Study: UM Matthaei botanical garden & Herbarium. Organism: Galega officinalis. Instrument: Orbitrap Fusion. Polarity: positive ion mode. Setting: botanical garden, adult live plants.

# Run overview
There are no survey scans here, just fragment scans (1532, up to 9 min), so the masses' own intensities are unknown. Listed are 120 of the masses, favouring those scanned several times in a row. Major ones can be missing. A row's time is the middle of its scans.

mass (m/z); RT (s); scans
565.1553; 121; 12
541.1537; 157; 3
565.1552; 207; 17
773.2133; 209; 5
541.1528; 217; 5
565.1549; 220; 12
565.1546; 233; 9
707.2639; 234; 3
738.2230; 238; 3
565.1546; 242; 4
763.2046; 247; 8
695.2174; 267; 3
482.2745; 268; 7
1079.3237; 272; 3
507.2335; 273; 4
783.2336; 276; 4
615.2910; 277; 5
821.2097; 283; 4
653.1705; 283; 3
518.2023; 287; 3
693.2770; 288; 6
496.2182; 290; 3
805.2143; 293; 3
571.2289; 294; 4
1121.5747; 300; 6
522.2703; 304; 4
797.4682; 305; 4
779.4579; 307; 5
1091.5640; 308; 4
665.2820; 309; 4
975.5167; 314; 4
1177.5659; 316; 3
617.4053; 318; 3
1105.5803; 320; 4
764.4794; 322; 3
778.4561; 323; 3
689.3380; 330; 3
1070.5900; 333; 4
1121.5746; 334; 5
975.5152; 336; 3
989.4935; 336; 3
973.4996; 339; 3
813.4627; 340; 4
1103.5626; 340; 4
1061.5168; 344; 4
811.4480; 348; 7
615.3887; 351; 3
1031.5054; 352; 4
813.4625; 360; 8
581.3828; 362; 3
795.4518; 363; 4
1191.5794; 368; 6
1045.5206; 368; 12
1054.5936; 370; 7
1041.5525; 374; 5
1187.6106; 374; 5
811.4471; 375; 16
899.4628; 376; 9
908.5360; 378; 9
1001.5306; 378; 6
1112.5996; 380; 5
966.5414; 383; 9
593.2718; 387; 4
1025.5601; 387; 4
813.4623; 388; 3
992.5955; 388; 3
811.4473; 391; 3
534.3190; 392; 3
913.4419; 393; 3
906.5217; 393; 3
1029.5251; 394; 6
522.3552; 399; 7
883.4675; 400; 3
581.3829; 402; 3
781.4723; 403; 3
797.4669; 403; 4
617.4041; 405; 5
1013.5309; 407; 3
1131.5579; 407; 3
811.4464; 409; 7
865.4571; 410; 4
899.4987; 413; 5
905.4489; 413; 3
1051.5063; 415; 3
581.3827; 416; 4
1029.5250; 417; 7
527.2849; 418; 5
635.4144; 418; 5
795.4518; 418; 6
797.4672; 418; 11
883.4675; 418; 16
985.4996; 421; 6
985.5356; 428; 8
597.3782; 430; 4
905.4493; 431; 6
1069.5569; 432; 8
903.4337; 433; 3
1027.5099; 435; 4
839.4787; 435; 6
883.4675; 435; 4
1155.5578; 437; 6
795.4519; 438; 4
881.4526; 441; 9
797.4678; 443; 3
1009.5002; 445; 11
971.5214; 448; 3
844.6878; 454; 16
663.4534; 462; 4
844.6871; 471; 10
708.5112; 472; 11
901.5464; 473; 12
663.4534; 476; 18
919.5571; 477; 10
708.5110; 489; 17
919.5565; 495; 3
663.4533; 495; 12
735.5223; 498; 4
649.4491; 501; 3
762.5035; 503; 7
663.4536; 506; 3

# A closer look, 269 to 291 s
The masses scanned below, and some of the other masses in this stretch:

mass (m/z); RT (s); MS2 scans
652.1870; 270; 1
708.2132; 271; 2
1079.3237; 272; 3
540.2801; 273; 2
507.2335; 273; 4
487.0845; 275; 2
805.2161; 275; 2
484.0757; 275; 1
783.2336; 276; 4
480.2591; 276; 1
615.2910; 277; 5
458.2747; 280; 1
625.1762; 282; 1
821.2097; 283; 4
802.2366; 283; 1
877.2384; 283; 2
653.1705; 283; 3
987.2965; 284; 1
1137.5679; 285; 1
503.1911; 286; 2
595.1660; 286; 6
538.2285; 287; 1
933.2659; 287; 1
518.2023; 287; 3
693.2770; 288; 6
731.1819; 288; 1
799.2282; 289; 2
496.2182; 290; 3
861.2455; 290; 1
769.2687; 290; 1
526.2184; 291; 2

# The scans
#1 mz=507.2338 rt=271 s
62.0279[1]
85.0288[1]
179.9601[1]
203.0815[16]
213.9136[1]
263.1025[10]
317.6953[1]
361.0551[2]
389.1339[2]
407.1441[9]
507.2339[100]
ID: Low-mass fragments fit 85.0288 C4H5O2+. Tentative formulas, best first: C25H35N2O9+, score 0.29.

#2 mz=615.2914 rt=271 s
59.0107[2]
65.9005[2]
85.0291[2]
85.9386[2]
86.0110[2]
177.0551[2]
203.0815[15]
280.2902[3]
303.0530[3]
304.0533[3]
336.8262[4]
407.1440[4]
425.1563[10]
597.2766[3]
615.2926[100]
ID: Low-mass fragments fit 85.0291 C4H5O2+. Tentative formulas, best first: C32H43N2O10+, score 0.13.

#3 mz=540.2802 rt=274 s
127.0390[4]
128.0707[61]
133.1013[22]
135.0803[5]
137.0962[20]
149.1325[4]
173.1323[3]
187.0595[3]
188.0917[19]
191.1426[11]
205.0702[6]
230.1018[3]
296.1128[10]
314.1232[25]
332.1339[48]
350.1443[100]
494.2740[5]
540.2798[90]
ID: Formula only (level 4): ion C27H42NO10+; adduct uncertain.

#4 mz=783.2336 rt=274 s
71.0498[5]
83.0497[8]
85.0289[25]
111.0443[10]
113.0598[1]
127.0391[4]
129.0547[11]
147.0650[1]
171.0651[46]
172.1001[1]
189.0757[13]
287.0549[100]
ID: [M+H]+ of C35H42O20; a weak lead is CC(=O)OC1C(C)OC(OCC2OC(Oc3c(-c4ccc(O)cc4)oc4cc(O)cc(O)c4c3=O)C(O)C(O)C2O)C(O)C1OC1OC(C)C(O)C(O)C1O or something close to it. Class: Flavonoids.

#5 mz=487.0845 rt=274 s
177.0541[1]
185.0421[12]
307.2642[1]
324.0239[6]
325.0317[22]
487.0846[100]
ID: Precursor loses C6H10O5 to 325.0317. [M+Na]+ of C21H20O12; a weak lead is Hyperoside, O=c1c(OC2OC(CO)C(O)C(O)C2O)c(-c2ccc(O)c(O)c2)oc2cc(O)cc(O)c12 or something close to it. Class: Flavonoids.

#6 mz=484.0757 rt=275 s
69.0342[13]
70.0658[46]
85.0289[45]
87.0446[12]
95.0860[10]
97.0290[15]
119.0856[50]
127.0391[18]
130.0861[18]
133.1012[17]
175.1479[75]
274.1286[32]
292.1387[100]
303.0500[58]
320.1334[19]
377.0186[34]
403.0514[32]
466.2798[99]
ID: Low-mass fragments fit 130.0861 C6H12NO2+, 127.0391 C6H7O3+, 119.0856 C9H11+, 85.0289 C4H5O2+, 70.0658 C4H8N+.

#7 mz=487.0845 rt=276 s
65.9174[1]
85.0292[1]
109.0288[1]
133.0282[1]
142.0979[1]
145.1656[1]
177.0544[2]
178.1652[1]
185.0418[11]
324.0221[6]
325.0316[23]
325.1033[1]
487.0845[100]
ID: Precursor loses C6H10O5 to 325.0316. [M+Na]+ of C21H20O12; a weak lead is Hyperoside, O=c1c(OC2OC(CO)C(O)C(O)C2O)c(-c2ccc(O)c(O)c2)oc2cc(O)cc(O)c12 or something close to it. Class: Flavonoids.

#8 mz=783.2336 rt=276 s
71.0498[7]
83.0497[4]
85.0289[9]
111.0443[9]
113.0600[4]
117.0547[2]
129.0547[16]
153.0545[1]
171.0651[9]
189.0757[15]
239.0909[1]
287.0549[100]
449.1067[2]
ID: [M+H]+ of C35H42O20; a weak lead is CC(=O)OC1C(C)OC(OCC2OC(Oc3c(-c4ccc(O)cc4)oc4cc(O)cc(O)c4c3=O)C(O)C(O)C2O)C(O)C1OC1OC(C)C(O)C(O)C1O or something close to it. Class: Flavonoids.

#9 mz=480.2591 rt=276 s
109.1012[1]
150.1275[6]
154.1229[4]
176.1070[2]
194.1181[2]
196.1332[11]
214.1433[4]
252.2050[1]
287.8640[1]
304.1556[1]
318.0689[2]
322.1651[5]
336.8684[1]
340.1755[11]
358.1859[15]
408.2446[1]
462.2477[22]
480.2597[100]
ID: Best ion formula, uncertain: C25H38NO8+.

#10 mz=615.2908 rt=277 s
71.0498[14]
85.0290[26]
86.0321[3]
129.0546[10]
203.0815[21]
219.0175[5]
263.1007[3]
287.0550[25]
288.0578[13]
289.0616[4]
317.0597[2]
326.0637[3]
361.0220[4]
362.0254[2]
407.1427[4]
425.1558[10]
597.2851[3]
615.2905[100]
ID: Low-mass fragments fit 129.0546 C6H9O3+, 85.0290 C4H5O2+, 71.0498 C4H7O+.

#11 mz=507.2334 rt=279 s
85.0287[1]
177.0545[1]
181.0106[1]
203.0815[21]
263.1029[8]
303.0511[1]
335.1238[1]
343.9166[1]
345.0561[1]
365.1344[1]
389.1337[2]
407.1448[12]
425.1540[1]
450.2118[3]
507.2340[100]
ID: Tentative formulas, best first: C25H35N2O9+, score 0.49.

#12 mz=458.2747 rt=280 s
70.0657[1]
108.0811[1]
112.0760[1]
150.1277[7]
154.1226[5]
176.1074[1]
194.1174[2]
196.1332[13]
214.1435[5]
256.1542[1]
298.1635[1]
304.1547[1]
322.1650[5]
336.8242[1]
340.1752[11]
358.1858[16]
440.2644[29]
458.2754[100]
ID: Best ion formula, uncertain: C23H40NO8+.

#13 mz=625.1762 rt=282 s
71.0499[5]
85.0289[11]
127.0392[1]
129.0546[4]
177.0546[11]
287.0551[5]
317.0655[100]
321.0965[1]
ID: Composition C28H33O16+; not identified further. Class: Flavonoids.

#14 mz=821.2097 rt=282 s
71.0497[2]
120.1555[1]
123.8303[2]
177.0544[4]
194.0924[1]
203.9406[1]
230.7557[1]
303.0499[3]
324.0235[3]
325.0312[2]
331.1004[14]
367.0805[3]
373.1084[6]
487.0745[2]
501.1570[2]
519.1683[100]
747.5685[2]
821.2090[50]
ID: C35H42NaO21+; most likely C35H42O21 as [M+Na]+. No structure assigned. Class: Flavonoids.

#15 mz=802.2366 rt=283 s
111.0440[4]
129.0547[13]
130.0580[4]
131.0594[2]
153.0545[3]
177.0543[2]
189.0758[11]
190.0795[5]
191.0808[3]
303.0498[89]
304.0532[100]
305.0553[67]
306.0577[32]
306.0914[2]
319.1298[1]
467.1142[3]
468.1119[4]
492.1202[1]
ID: C34H44NO21+; most likely C34H40O21 as [M+NH4]+. No structure assigned.

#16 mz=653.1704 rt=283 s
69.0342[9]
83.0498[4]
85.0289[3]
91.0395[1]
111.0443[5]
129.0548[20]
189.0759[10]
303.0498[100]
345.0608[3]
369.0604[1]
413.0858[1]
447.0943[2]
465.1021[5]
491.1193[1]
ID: C29H33O17+; most likely C29H32O17 as [M+H]+. No structure assigned. Class: Flavonoids.

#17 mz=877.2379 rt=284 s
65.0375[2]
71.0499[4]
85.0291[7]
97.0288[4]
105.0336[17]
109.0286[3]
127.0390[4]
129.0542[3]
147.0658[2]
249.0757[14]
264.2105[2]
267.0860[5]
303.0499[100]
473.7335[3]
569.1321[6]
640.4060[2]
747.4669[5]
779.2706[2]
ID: C40H45O22+; most likely C40H44O22 as [M+H]+. No structure assigned. Class: Flavonoids.
Ranked candidates for C40H44O22 [M+H]+:
  CC1OC(OCC2OC(Oc3c(-c4ccc(O)c(O)c4)oc4cc(OC5OC(COC(=O)c6ccccc6)C(O)C(O)C5O)cc(O)c4c3=O)C(O)C(O)C2O)C(O)C(O)C1O 0.13
  other 0.87

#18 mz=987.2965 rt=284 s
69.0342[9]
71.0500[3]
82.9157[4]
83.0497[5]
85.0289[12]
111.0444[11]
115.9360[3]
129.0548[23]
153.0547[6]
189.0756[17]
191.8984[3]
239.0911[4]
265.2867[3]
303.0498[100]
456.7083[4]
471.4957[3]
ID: Composition C43H55O26+; not identified further. Class: Flavonoids.

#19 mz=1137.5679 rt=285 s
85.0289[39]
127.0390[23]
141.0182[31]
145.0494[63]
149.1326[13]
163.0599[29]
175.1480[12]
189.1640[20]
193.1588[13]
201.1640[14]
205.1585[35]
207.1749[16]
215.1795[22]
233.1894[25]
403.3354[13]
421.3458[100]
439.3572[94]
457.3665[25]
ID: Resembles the [M+H]+ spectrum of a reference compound (CC1(C)CC2C3=CCC4C5(C)CCC(OC6OC(C(=O)O)C(O)C(O)C6OC6OC(CO)C(O)C(O)C6O)C(C)(CO)C5CCC4(C)C3(C)CCC2(C)C(OC2OCC(O)C(OC3OC(CO)C(O)C(O)C3O)C2O)C1O, m/z 1107.5582); the precursor differs by +CH2O. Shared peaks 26, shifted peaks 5. That gives C54H88O25 ([M+H]+). The formula is firmer than the structure.

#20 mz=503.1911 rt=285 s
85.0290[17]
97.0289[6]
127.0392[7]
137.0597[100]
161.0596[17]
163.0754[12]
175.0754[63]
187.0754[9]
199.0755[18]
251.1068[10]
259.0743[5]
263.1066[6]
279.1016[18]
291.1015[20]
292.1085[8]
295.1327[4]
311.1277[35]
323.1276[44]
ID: Composition C26H31O10+; not identified further.

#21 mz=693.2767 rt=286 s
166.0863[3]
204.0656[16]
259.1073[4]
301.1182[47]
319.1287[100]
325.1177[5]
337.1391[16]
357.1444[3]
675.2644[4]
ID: C35H41N4O11+; most likely C35H40N4O11 as [M+H]+. No structure assigned. Class: Tetrapyrroles and derivatives.
Ranked candidates for C35H40N4O11 [M+H]+:
  COC(=O)C1C(=O)c2c([nH]c(Cc3[nH]c(C=O)c(C)c3CCO)c2C)C1c1[nH]c(C=C2NC(=O)C(C(O)CO)=C2CO)c(C)c1CCC(=O)O (in silico) 0.11
  other 0.89

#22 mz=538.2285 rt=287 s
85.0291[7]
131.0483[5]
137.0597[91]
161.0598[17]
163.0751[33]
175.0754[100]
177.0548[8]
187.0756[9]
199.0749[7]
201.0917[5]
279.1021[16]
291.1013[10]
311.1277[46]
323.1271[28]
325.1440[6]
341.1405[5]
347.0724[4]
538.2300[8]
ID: [M+NH4]+ of C26H32O11; a weak lead is COc1cc(C2Oc3c(OC)cc(C=CCO)cc3C2COC2OC(CO)C(O)C(O)C2O)ccc1O or something close to it. Class: 2-arylbenzofuran flavonoids.

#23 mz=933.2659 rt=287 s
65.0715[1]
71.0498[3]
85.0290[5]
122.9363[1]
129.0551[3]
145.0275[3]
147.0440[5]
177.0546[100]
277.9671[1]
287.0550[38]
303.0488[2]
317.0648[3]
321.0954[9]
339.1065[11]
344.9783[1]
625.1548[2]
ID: Composition C43H49O23+; not identified further. Class: Flavonoids.

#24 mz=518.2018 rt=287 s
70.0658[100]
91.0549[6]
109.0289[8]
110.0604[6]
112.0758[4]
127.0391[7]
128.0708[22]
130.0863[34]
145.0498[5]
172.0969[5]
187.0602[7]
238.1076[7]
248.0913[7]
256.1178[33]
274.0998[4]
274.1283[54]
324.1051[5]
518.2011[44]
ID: Low-mass fragments fit 130.0863 C6H12NO2+, 128.0708 C6H10NO2+, 127.0391 C6H7O3+, 109.0289 C6H5O2+, 70.0658 C4H8N+. Tentative formulas, best first: C26H32NO10+, score 0.90.

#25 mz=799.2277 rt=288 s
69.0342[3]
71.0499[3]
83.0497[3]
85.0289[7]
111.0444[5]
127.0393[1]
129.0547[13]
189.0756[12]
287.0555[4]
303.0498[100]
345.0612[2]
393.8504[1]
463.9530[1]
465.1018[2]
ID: Composition C35H43O21+; not identified further. Class: Flavonoids.

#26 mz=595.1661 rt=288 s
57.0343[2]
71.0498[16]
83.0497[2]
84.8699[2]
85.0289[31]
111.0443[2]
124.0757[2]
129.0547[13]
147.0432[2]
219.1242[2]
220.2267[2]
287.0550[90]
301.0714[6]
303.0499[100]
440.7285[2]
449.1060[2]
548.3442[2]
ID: [M+H]+ of Quercetin-3,7-O-alpha-L-dirhamnopyranoside (C27H30O15); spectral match. CC1OC(Oc2cc(O)c3c(=O)c(OC4OC(C)C(O)C(O)C4O)c(-c4ccc(O)c(O)c4)oc3c2)C(O)C(O)C1O Stereochemistry is not determined. Class: Flavonoids.

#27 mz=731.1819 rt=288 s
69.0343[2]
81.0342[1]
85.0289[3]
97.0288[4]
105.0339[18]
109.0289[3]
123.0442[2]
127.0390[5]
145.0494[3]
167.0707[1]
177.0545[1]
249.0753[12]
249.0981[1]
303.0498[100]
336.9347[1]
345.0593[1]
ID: Composition C34H35O18+; not identified further. Class: Flavonoids.

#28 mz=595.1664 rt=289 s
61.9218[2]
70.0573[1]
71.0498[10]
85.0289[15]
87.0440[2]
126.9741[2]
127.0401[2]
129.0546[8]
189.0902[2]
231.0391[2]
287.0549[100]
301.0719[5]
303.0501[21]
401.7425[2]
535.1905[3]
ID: Composition C27H31O15+; not identified further. Class: Flavonoids.

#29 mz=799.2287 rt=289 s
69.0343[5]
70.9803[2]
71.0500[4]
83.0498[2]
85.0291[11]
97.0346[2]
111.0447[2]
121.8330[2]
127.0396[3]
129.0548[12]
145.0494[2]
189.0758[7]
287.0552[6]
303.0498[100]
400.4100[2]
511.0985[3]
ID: Composition C35H43O21+; not identified further. Class: Flavonoids.

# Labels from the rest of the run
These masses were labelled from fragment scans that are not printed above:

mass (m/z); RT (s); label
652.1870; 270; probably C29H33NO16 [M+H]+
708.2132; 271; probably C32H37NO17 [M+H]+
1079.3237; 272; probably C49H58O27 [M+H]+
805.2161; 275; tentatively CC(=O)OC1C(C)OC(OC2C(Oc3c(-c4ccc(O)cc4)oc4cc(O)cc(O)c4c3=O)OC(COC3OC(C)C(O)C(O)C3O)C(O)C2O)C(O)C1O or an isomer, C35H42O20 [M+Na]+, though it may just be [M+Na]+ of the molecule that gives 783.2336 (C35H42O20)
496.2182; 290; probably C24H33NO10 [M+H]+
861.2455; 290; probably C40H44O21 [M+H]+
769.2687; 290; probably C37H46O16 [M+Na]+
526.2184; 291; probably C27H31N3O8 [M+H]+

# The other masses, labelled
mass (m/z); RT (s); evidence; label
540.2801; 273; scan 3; C27H42NO10+
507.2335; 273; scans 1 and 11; no label
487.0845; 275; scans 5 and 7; tentatively Hyperoside or an isomer, C21H20O12 [M+Na]+
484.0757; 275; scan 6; no label
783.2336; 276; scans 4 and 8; tentatively CC(=O)OC1C(C)OC(OCC2OC(Oc3c(-c4ccc(O)cc4)oc4cc(O)cc(O)c4c3=O)C(O)C(O)C2O)C(O)C1OC1OC(C)C(O)C(O)C1O or an isomer, C35H42O20 [M+H]+
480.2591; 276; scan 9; tentatively C25H38NO8+
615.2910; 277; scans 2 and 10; no label
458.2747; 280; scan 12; tentatively C23H40NO8+
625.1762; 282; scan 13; C28H33O16+
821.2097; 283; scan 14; probably C35H42O21 [M+Na]+
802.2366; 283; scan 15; probably C34H40O21 [M+NH4]+
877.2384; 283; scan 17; probably C40H44O22 [M+H]+
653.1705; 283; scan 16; probably C29H32O17 [M+H]+
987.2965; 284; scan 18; C43H55O26+
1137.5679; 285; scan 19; probably C54H88O25 [M+H]+
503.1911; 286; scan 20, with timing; probably [M+H-H2O]+ of the molecule that gives 538.2285 (C26H32O11)
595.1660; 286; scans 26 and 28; putatively Quercetin-3,7-O-alpha-L-dirhamnopyranoside or an isomer, C27H30O15 [M+H]+
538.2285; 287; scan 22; tentatively COc1cc(C2Oc3c(OC)cc(C=CCO)cc3C2COC2OC(CO)C(O)C(O)C2O)ccc1O or an isomer, C26H32O11 [M+NH4]+
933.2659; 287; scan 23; C43H49O23+
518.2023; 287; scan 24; no label
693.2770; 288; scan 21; probably C35H40N4O11 [M+H]+
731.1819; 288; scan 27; C34H35O18+
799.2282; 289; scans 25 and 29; C35H43O21+

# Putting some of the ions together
- At 287 s, 2 masses probably come from one molecule, tentatively COc1cc(C2Oc3c(OC)cc(C=CCO)cc3C2COC2OC(CO)C(O)C(O)C2O)ccc1O or an isomer (C26H32O11): 538.2285 [M+NH4]+ and 503.1911 [M+H-H2O]+.